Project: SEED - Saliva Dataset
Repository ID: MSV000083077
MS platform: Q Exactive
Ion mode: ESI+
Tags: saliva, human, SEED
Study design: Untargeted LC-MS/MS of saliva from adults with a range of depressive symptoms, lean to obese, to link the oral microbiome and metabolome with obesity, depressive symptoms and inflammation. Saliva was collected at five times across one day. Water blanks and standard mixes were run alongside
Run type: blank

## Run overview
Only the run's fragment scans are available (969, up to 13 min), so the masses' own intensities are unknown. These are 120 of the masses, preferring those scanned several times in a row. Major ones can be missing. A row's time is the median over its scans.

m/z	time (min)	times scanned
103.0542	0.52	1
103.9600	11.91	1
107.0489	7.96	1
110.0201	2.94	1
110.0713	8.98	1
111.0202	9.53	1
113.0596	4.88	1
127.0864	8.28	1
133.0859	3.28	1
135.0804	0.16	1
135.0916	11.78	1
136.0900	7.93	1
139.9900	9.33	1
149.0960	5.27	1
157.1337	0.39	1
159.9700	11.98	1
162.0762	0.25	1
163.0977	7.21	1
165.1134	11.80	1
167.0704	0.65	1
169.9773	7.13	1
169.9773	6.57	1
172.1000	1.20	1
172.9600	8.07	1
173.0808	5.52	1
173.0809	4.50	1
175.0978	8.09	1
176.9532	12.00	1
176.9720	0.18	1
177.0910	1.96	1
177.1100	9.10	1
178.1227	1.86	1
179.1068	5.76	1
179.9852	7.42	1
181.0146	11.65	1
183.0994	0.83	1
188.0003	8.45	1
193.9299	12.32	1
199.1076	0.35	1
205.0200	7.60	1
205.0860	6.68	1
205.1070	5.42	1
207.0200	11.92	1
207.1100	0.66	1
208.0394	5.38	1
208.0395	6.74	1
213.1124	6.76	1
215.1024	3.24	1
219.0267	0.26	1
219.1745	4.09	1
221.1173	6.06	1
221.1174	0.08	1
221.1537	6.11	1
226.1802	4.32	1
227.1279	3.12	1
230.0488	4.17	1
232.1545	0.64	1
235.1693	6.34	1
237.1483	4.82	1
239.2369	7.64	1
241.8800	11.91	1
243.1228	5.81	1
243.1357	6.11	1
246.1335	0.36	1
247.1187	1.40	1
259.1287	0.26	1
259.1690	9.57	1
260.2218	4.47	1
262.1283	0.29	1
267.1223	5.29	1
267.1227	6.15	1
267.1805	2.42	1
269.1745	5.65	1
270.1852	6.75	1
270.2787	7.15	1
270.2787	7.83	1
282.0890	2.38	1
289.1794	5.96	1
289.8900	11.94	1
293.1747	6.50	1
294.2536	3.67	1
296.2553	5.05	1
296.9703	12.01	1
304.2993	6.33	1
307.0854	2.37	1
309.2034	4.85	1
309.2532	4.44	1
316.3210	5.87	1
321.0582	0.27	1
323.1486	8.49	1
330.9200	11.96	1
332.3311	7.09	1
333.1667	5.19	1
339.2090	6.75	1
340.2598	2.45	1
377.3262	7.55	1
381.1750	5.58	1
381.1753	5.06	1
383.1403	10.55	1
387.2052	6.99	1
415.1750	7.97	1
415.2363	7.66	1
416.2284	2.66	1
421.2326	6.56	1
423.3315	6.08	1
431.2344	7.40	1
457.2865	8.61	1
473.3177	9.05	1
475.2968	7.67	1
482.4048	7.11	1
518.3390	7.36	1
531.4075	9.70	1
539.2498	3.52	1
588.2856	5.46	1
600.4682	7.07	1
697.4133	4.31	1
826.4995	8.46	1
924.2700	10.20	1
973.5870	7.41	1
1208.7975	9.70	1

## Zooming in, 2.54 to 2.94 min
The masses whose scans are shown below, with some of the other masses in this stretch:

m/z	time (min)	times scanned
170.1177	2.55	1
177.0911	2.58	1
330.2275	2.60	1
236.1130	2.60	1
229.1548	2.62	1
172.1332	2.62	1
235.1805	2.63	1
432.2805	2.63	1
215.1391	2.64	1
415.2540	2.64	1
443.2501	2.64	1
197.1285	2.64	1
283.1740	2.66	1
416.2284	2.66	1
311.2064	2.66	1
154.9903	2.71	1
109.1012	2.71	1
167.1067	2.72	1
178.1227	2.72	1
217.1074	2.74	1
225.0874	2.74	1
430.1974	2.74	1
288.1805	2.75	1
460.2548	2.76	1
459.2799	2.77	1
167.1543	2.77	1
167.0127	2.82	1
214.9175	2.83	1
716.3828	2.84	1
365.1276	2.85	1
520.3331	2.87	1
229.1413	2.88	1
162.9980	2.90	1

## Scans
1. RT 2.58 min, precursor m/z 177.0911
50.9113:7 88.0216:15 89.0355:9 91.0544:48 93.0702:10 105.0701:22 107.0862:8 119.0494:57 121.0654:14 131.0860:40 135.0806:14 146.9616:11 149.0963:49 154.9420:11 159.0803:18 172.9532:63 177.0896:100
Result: Neutral losses: H2O to 159.0803, CO to 149.0963, C2H2O to 135.0806, CH2O2 to 131.0860. Low-mass fragments fit 149.0963 C10H13O+, 135.0806 C9H11O+, 131.0860 C10H11+, 105.0701 C8H9+, 91.0544 C7H7+. Commonly read as 91.0544 (benzyl or tropylium), though other structures fit. No formula scored well. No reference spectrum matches.

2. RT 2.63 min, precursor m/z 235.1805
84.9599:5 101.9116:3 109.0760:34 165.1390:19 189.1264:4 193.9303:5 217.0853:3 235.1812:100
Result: Ion C14H23N2O+, likely [M+H]+ of C14H22N2O; structure open. (p = 0.87)

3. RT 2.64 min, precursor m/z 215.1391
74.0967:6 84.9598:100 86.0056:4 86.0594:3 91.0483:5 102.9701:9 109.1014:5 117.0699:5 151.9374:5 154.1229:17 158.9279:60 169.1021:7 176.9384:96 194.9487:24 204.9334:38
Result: Composition C10H19N2O3+; not identified further. This scan alone may not settle the call. Much of the strong signal is not assigned to this ion.

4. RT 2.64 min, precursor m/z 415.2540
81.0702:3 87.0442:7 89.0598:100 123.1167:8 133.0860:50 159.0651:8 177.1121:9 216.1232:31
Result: Assigned ions: 133.0860 C6H13O3+, 89.0598 C4H9O2+. Likely Nonaethylene glycol, OCCOCCOCCOCCOCCOCCOCCOCCOCCO (C18H38O10, [M+H]+). (p = 0.72).
Possible structures for C18H38O10 [M+H]+ (probability):
Nonaethylene glycol, OCCOCCOCCOCCOCCOCCOCCOCCOCCO: 0.72
not listed: 0.28

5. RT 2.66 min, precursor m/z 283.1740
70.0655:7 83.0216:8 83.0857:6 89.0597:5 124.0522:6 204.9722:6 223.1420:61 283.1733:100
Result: Low-mass fragments fit 89.0597 C4H9O2+, 83.0857 C6H11+, 70.0655 C4H8N+. No formula scored well. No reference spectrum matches.

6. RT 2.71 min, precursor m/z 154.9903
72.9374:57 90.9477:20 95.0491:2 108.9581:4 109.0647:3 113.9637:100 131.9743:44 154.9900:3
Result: Likely inorganic or metal-containing ion. (p = 0.80)

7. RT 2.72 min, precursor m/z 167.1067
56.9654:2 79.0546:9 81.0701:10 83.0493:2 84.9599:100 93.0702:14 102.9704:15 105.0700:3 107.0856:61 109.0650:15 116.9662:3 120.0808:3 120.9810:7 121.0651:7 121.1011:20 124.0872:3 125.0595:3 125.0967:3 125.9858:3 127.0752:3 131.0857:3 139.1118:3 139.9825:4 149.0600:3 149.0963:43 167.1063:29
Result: Neutral losses: H2O to 149.0963, CH2O2 to 121.1011, C2H4O2 to 107.0856. Composition C10H15O2+; not identified further. (p = 1.00)

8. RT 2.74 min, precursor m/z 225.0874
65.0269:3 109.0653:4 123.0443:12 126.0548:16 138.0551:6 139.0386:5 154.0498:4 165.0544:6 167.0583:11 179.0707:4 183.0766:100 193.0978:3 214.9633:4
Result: Neutral losses: C2H2O to 183.0766. Assigned ions: 183.0766 C8H11N2O3+, 165.0544 C9H9O3+, 139.0386 C7H7O3+, 138.0551 C7H8NO2+, 126.0548 C6H8NO2+, 123.0443 C7H7O2+. Ion C10H13N2O4+, likely [M+H]+ of C10H12N2O4; structure open. (p = 0.85)

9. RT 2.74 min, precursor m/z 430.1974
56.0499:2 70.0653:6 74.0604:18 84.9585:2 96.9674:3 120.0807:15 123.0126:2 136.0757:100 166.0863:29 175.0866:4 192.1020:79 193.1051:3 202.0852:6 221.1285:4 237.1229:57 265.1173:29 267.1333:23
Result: [M+H]+ of C22H27N3O6; probably Tyr-Thr-Phe, CC(O)C(NC(=O)C(N)Cc1ccc(O)cc1)C(=O)NC(Cc1ccccc1)C(=O)O or a near isomer. (p = 0.76) Likely class: Carboxylic acids and derivatives.

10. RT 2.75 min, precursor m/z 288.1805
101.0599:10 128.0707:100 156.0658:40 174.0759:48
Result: Ion C14H26NO5+, likely [M+H]+ of C14H25NO5; structure open. (p = 0.90) Likely class: Carboxylic acids and derivatives.

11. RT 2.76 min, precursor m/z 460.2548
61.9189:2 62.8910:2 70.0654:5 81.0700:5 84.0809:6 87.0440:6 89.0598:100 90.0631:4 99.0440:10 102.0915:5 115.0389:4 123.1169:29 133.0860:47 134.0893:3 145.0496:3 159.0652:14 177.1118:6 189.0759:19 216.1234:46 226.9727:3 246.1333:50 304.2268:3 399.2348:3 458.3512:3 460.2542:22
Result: Ion formula probably C22H38NO9+. This scan alone may not settle the call. (p = 0.71)

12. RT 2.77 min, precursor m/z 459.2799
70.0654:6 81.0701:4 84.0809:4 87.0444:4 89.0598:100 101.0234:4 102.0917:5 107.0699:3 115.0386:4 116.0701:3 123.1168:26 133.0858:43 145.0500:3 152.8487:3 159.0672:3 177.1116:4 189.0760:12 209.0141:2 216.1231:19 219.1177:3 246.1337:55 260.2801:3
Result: Assigned product ions: 133.0858 C6H13O3+, 89.0598 C4H9O2+. Likely decaethylene glycol, OCCOCCOCCOCCOCCOCCOCCOCCOCCOCCO (C20H42O11, [M+H]+). (p = 0.75). Likely class: Organooxygen compounds.
Possible structures for C20H42O11 [M+H]+ (probability):
decaethylene glycol, OCCOCCOCCOCCOCCOCCOCCOCCOCCOCCO: 0.75
not listed: 0.25

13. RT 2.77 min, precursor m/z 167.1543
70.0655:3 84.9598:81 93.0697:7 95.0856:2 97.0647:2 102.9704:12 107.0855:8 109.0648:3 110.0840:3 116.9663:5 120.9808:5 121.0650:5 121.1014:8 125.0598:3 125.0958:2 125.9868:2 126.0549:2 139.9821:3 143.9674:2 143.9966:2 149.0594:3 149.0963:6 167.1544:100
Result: Ion formula probably C10H19N2+. This spectrum alone may not be enough to confirm it.

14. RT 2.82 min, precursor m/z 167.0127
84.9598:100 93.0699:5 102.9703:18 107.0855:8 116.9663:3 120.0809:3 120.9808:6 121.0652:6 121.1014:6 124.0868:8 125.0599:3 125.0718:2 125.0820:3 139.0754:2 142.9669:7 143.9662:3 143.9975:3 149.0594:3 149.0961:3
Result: Probably not a sample metabolite as such: calcium adduct ion, CaC5H7N2O2+. (p = 0.86)

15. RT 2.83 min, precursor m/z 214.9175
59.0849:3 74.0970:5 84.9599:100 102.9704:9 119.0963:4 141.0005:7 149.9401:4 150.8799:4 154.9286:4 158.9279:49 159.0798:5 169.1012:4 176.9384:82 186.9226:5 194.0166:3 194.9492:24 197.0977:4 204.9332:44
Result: Likely inorganic or metal-containing ion. (p = 0.80)

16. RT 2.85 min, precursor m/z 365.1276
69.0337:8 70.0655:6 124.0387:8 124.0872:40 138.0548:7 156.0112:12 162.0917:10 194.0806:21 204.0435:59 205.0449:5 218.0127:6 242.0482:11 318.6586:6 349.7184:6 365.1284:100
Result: Ion C16H21N4O4S+, likely [M+H]+ of C16H20N4O4S; structure open. (p = 0.97) Likely class: Benzene and substituted derivatives.

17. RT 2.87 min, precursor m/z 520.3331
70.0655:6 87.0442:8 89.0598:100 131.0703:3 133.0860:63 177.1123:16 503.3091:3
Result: Composition C22H50NO12+; not identified further. (p = 0.98) Likely class: Organooxygen compounds.

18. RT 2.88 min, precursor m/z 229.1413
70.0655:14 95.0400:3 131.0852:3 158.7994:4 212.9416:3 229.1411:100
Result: Low-mass fragments fit 70.0655 C4H8N+. Commonly read as 70.0655 (proline immonium), though other structures fit. No formula scored well. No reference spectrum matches.

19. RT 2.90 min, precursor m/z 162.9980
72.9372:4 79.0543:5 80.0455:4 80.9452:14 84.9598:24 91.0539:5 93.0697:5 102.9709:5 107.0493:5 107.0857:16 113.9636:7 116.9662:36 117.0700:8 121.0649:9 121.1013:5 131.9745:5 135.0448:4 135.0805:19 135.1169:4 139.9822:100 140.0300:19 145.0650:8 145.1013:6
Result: Likely inorganic or metal-containing ion. (p = 0.80)

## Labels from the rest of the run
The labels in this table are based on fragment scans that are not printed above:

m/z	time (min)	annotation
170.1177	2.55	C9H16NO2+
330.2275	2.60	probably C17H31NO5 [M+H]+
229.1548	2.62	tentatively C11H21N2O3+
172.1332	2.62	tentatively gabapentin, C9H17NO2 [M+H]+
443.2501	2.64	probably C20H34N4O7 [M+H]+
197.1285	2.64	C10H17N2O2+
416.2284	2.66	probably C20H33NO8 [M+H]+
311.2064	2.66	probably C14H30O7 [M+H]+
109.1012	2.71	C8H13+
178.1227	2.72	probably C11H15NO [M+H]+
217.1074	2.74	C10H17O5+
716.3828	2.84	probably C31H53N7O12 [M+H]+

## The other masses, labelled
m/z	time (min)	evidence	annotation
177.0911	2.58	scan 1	not assigned
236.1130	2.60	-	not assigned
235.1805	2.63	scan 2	probably C14H22N2O [M+H]+
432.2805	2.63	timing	probably [M+NH4]+ of the molecule that gives 415.2540 (likely Nonaethylene glycol), usually a lab contaminant
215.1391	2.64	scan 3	probably C10H19N2O3+ (the spectrum may be mixed)
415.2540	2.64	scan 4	likely Nonaethylene glycol, C18H38O10 [M+H]+, usually a lab contaminant
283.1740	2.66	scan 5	not assigned
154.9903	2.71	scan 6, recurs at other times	probably an inorganic or metal-containing ion (perhaps background, or a peak's tail)
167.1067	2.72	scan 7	C10H15O2+
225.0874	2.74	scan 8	probably C10H12N2O4 [M+H]+
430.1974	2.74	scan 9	likely Tyr-Thr-Phe or an isomer, C22H27N3O6 [M+H]+
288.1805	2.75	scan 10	probably C14H25NO5 [M+H]+
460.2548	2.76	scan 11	tentatively C22H38NO9+
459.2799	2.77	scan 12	likely decaethylene glycol, C20H42O11 [M+H]+, usually a lab contaminant
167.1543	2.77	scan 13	tentatively C10H19N2+
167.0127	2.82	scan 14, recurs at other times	probably a calcium adduct ion (perhaps background, or a peak's tail)
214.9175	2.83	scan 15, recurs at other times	probably an inorganic or metal-containing ion (perhaps background, or a peak's tail)
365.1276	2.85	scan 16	probably C16H20N4O4S [M+H]+
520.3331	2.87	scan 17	C22H50NO12+
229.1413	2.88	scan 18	not assigned
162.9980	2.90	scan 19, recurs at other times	probably an inorganic or metal-containing ion (perhaps background, or a peak's tail)

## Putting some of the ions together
- At 2.64 min, 2 masses probably come from one molecule, likely Nonaethylene glycol (C18H38O10), usually a lab contaminant: 415.2540 [M+H]+ and 432.2805 [M+NH4]+.